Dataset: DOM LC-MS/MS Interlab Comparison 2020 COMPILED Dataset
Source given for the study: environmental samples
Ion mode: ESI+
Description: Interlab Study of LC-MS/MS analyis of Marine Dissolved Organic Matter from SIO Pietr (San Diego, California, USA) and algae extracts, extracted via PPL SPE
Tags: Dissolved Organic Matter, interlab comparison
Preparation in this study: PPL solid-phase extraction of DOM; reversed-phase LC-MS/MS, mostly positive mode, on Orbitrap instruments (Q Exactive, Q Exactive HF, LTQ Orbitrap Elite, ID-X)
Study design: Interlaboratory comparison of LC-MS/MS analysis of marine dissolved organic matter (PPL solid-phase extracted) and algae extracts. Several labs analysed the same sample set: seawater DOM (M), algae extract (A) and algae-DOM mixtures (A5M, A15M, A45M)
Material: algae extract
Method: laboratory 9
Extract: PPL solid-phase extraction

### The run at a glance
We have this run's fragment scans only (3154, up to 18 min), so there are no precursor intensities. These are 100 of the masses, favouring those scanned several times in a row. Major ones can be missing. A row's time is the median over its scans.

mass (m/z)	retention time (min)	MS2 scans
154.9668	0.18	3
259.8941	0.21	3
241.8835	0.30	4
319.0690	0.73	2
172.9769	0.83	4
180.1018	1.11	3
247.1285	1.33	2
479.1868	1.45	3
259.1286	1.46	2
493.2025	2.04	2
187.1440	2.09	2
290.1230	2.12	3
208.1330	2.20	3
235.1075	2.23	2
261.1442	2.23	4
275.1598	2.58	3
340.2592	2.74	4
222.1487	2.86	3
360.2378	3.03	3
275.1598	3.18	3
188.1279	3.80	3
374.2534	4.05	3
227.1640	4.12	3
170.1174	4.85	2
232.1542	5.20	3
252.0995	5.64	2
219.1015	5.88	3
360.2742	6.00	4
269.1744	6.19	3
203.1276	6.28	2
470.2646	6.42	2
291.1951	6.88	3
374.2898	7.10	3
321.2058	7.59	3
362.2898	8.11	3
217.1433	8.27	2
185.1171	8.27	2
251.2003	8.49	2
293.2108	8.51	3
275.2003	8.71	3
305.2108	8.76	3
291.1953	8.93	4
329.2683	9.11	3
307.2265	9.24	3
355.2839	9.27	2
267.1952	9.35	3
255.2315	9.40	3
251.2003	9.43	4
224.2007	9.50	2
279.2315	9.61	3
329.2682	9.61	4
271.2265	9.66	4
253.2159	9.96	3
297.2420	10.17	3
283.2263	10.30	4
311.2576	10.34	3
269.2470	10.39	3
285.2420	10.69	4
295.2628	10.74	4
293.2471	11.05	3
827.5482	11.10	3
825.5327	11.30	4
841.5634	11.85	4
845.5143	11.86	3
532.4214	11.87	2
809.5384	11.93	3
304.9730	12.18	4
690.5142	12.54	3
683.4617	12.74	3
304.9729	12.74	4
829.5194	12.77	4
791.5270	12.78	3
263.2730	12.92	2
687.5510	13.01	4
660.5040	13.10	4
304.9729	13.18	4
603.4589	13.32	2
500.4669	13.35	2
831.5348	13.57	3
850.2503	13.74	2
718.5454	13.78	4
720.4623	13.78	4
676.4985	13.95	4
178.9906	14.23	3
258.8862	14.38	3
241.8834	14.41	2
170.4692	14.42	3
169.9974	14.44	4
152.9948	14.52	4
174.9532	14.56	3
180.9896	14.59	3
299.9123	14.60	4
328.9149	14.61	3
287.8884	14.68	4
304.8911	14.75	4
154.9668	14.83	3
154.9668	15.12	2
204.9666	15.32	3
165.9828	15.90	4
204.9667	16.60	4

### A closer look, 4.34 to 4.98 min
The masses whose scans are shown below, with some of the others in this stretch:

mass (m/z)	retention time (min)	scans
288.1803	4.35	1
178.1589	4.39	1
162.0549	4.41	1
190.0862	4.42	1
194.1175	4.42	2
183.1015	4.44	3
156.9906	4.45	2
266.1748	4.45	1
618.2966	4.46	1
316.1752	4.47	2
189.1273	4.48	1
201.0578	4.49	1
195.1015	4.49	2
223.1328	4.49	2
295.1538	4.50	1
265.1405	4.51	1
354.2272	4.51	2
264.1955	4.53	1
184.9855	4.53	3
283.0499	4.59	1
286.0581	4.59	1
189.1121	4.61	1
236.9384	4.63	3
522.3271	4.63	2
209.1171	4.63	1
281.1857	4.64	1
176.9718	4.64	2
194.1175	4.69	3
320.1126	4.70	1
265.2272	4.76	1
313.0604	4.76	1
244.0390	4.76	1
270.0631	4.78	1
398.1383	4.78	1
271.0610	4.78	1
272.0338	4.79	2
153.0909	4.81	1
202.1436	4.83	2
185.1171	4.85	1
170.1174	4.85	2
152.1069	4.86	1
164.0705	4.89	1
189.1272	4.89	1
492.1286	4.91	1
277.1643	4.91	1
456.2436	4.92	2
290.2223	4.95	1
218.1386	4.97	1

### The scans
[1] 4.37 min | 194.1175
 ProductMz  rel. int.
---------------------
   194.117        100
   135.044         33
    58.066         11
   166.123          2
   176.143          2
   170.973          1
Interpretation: Ion C11H16NO2+, likely [M]+ of C11H16NO2; structure open.
Structure candidates for C11H16NO2 [M]+, most likely first: (4-carboxyphenyl)methyl-trimethylazanium, C[N+](C)(C)Cc1ccc(C(=O)O)cc1: 0.52 | (3-carboxyphenyl)methyl-trimethylazanium, C[N+](C)(C)Cc1cccc(C(=O)O)c1: 0.06 | something else: 0.42
Fragment ions: 194.117: precursor | 166.123: C10H16NO+ | 135.044: C8H7O2+ | 58.066: C3H8N+

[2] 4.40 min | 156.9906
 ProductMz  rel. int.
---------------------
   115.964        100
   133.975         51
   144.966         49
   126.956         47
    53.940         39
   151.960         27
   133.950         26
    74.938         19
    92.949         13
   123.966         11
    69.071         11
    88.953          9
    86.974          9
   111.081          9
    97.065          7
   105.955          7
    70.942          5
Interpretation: Likely inorganic or metal-containing ion.

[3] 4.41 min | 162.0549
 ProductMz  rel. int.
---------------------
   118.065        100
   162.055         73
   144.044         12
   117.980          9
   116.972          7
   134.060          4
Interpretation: Tentative composition C9H8NO2+.
Fragment ions: 162.055: precursor | 144.044: C9H6NO+ | 134.060: C8H8NO+ | 118.065: C8H8N+

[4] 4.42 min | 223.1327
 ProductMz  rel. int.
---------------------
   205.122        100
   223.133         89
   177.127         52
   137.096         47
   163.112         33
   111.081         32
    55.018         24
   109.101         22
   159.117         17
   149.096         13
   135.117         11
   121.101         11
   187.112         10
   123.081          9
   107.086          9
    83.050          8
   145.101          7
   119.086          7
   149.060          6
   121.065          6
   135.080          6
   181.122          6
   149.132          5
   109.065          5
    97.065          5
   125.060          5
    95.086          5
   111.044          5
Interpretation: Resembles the [M+H-H2O]+ spectrum of 2-(6-hydroxy-6-methyloctyl)-2H-furan-5-one (CCC(C)(O)CCCCCC1C=CC(=O)O1, m/z 209.1536); the precursor differs by +O -H2. (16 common, 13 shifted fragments) Ion formula C13H19O3+. Reads as CH2 oxidized to a carbonyl. The scaffold is a hypothesis.
Fragment ions: 223.133: precursor | 205.122: C13H17O2+ | 187.112: C13H15O+ | 177.127: C12H17O+ | 163.112: C11H15O+ | 149.132: C11H17+ | 149.096: C10H13O+ | 149.060: C9H9O2+ | 145.101: C11H13+ | 137.096: C9H13O+ | 135.117: C10H15+ | 135.080: C9H11O+ | 125.060: C7H9O2+ | 123.081: C8H11O+ | 121.101: C9H13+ | 121.065: C8H9O+ | 119.086: C9H11+ | 111.081: C7H11O+ | 109.101: C8H13+ | 109.065: C7H9O+ | 107.086: C8H11+ | 97.065: C6H9O+ | 95.086: C7H11+ | 83.050: C5H7O+

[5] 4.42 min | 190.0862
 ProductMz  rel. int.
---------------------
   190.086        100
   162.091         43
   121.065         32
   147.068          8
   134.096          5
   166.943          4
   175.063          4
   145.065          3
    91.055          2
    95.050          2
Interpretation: Ion formula C11H12NO2+; adduct and structure open.
Fragment ions: 190.086: precursor | 162.091: C10H12NO+ | 147.068: C9H9NO+• | 145.065: C10H9O+ | 134.096: C9H12N+ | 121.065: C8H9O+ | 95.050: C6H7O+ | 91.055: C7H7+

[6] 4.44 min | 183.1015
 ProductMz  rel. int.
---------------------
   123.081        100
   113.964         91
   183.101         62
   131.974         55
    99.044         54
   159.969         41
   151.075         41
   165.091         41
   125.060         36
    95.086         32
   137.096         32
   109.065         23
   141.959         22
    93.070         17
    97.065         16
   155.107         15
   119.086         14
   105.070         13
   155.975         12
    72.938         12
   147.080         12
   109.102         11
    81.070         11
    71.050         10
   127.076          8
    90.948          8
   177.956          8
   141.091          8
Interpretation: Ion C10H15O3+, likely [M+H]+ of C10H14O3; structure open.
Fragment ions: 183.101: precursor | 165.091: C10H13O2+ | 155.107: C9H15O2+ | 151.075: C9H11O2+ | 147.080: C10H11O+ | 141.091: C8H13O2+ | 137.096: C9H13O+ | 127.076: C7H11O2+ | 125.060: C7H9O2+ | 123.081: C8H11O+ | 119.086: C9H11+ | 109.102: C8H13+ | 109.065: C7H9O+ | 105.070: C8H9+ | 99.044: C5H7O2+ | 97.065: C6H9O+ | 95.086: C7H11+ | 93.070: C7H9+ | 81.070: C6H9+ | 71.050: C4H7O+

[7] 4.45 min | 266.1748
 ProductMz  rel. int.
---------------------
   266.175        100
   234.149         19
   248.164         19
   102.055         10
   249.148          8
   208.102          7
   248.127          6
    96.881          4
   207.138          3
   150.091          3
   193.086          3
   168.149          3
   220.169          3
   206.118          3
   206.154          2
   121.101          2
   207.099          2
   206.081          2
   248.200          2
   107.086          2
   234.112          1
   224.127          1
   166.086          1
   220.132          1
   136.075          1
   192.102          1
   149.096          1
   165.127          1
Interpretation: Ion formula C15H24NO3+; adduct and structure open.
Fragment ions: 266.175: precursor | 249.148: C15H21O3+ | 248.164: C15H22NO2+ | 234.149: C14H20NO2+ | 220.169: C14H22NO+ | 207.138: C13H19O2+ | 206.154: C13H20NO+ | 206.118: C12H16NO2+ | 193.086: C11H13O3+ | 192.102: C11H14NO2+ | 166.086: C9H12NO2+ | 165.127: C11H17O+ | 150.091: C9H12NO+ | 149.096: C10H13O+ | 136.075: C8H10NO+ | 121.101: C9H13+ | 107.086: C8H11+ | 102.055: C4H8NO2+

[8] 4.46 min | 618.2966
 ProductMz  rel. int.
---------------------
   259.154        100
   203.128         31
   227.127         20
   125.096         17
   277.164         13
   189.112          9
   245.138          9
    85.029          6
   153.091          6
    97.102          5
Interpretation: Ion C25H48NO16+, likely [M+NH4]+ of C25H44O16; structure open.
Fragment ions: 259.154: C13H23O5+ | 245.138: C12H21O5+ | 227.127: C12H19O4+ | 203.128: C10H19O4+ | 189.112: C9H17O4+ | 153.091: C9H13O2+ | 125.096: C8H13O+ | 97.102: C7H13+ | 85.029: C4H5O2+

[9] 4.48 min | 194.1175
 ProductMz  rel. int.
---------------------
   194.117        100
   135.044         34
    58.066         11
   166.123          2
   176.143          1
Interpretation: Ion C11H16NO2+, likely [M]+ of C11H16NO2; structure open.
Structure candidates for C11H16NO2 [M]+, most likely first: (4-carboxyphenyl)methyl-trimethylazanium, C[N+](C)(C)Cc1ccc(C(=O)O)cc1: 0.52 | (3-carboxyphenyl)methyl-trimethylazanium, C[N+](C)(C)Cc1cccc(C(=O)O)c1: 0.06 | something else: 0.42
Fragment ions: 194.117: precursor | 166.123: C10H16NO+ | 135.044: C8H7O2+ | 58.066: C3H8N+

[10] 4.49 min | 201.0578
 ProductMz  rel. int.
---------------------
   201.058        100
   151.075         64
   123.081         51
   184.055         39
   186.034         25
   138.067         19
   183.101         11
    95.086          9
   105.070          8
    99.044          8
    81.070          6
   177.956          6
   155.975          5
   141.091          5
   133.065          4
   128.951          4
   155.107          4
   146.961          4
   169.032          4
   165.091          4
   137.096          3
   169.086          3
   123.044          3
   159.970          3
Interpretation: Ion C9H13O3S+, likely [M+H]+ of C9H12O3S; structure open.
Fragment ions: 201.058: precursor | 186.034: C8H10O3S+• | 184.055: C9H12O2S+• | 169.086: C9H13O3+ | 169.032: C8H9O2S+ | 151.075: C9H11O2+ | 141.091: C8H13O2+ | 138.067: C8H10O2+• | 137.096: C9H13O+ | 133.065: C9H9O+ | 123.081: C8H11O+ | 123.044: C7H7O2+ | 105.070: C8H9+ | 99.044: C5H7O2+ | 95.086: C7H11+ | 81.070: C6H9+

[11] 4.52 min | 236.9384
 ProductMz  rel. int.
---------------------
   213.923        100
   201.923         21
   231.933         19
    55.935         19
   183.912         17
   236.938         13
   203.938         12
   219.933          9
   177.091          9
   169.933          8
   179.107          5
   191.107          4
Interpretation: Likely inorganic or metal-containing ion.

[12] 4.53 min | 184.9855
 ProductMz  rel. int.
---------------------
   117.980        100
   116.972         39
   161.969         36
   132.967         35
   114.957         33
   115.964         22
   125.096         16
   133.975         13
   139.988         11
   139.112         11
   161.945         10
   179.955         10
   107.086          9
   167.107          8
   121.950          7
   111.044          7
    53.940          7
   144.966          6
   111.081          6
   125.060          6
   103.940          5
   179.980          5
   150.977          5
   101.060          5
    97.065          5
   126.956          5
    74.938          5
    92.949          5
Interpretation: Likely inorganic or metal-containing ion.

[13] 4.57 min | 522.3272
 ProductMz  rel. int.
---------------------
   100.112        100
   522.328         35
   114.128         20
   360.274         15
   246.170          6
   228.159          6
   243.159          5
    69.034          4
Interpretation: Ion C25H48NO10+, likely [M+H]+ of C25H47NO10; structure open. A better scan would help confirm this.
Fragment ions: 522.328: precursor | 360.274: C19H38NO5+ | 246.170: C12H24NO4+ | 243.159: C13H23O4+ | 228.159: C12H22NO3+ | 114.128: C7H16N+ | 100.112: C6H14N+ | 69.034: C4H5O+

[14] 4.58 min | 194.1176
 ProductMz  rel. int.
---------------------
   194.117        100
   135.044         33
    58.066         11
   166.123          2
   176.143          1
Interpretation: Ion C11H16NO2+, likely [M]+ of C11H16NO2; structure open.
Structure candidates for C11H16NO2 [M]+, most likely first: (4-carboxyphenyl)methyl-trimethylazanium, C[N+](C)(C)Cc1ccc(C(=O)O)cc1: 0.53 | (3-carboxyphenyl)methyl-trimethylazanium, C[N+](C)(C)Cc1cccc(C(=O)O)c1: 0.06 | something else: 0.41
Fragment ions: 194.117: precursor | 166.123: C10H16NO+ | 135.044: C8H7O2+ | 58.066: C3H8N+

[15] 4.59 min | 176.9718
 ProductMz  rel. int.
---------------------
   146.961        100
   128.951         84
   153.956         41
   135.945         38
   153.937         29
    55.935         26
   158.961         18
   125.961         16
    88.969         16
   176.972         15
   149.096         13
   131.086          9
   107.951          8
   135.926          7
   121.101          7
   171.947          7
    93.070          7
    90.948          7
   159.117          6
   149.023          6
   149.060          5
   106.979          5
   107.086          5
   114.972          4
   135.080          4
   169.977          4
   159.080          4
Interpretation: Likely inorganic or metal-containing ion.

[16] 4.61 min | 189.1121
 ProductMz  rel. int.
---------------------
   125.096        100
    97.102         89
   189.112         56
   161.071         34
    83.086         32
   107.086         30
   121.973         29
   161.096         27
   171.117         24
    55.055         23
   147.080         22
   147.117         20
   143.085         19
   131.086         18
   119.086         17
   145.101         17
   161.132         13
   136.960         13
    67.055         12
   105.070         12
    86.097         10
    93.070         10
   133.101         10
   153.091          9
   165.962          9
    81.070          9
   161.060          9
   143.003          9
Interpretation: Losses from the precursor: CH2O2 + H2O to 125.096. By mass alone: 125.096 C8H13O+, 97.102 C7H13+, 86.097 C5H12N+, 83.086 C6H11+, 81.070 C6H9+.

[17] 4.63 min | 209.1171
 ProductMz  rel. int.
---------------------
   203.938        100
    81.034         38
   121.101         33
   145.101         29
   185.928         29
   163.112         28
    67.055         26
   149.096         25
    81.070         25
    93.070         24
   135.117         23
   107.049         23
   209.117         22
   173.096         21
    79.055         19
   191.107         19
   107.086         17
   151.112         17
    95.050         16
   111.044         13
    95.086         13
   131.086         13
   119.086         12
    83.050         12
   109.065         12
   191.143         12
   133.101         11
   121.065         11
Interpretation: Ion formula C12H17O3+; adduct and structure open.
Fragment ions: 209.117: precursor | 191.107: C12H15O2+ | 173.096: C12H13O+ | 163.112: C11H15O+ | 151.112: C10H15O+ | 149.096: C10H13O+ | 145.101: C11H13+ | 135.117: C10H15+ | 133.101: C10H13+ | 131.086: C10H11+ | 121.101: C9H13+ | 121.065: C8H9O+ | 119.086: C9H11+ | 111.044: C6H7O2+ | 109.065: C7H9O+ | 107.086: C8H11+ | 107.049: C7H7O+ | 95.086: C7H11+ | 95.050: C6H7O+ | 93.070: C7H9+ | 83.050: C5H7O+ | 81.070: C6H9+ | 81.034: C5H5O+ | 79.055: C6H7+ | 67.055: C5H7+

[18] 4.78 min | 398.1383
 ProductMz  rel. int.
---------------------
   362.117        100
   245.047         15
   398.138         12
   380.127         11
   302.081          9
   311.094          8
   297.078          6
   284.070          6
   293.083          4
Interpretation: Formula candidates: C17H24N3O6S+ 0.10.

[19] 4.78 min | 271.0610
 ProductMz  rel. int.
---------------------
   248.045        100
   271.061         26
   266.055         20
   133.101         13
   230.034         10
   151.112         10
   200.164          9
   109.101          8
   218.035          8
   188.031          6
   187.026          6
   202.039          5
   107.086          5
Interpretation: Not annotated.

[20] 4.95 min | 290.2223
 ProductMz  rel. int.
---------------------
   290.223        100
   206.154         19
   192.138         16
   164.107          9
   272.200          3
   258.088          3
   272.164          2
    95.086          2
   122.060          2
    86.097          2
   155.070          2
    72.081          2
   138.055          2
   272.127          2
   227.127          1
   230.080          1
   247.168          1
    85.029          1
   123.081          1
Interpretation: Formula candidates: C17H28N3O+ 0.64. The first would be C17H27N3O as [M+H]+. If C17H28N3O+: fragments: 206.154 C13H20NO+, 192.138 C12H18NO+, 164.107 C10H14NO+, 123.081 C8H11O+, 122.060 C7H8NO+, 95.086 C7H11+, 86.097 C5H12N+, 72.081 C4H10N+.

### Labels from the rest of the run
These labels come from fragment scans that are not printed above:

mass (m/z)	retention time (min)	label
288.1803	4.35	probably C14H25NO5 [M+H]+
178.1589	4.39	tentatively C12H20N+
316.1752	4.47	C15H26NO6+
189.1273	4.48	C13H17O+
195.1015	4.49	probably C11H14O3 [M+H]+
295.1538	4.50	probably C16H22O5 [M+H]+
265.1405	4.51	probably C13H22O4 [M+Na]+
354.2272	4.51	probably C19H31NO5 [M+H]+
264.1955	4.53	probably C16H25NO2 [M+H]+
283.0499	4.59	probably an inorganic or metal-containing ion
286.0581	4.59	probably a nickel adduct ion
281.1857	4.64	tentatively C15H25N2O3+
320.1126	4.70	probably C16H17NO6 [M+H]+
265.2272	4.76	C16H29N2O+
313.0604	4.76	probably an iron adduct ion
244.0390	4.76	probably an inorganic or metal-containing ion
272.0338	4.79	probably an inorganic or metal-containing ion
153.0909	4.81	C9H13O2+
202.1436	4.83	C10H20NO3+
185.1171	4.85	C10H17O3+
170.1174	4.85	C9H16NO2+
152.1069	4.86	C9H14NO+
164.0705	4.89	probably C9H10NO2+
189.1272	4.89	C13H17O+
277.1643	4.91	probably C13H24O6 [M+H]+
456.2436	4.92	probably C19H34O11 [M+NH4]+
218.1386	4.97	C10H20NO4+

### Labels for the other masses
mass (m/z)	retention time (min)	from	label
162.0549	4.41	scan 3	tentatively C9H8NO2+
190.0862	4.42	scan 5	C11H12NO2+
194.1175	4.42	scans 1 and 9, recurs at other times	probably C11H16NO2 [M]+ (perhaps background, or a peak's tail)
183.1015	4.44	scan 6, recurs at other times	probably C10H14O3 [M+H]+ (perhaps background, or a peak's tail)
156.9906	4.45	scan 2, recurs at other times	probably an inorganic or metal-containing ion (perhaps background, or a peak's tail)
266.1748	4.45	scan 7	C15H24NO3+
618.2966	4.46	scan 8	probably C25H44O16 [M+NH4]+
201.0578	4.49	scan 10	probably C9H12O3S [M+H]+
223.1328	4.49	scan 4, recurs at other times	C13H19O3+ (perhaps background, or a peak's tail)
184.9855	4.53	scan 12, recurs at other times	probably an inorganic or metal-containing ion (perhaps background, or a peak's tail)
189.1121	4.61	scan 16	unknown
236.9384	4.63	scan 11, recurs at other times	probably an inorganic or metal-containing ion (perhaps background, or a peak's tail)
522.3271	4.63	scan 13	probably C25H47NO10 [M+H]+
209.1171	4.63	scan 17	C12H17O3+
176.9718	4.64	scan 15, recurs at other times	probably an inorganic or metal-containing ion (perhaps background, or a peak's tail)
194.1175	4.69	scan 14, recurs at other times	probably C11H16NO2 [M]+ (perhaps background, or a peak's tail)
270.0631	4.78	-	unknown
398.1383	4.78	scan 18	unknown
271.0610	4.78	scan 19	unknown
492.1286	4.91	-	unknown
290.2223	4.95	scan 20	unknown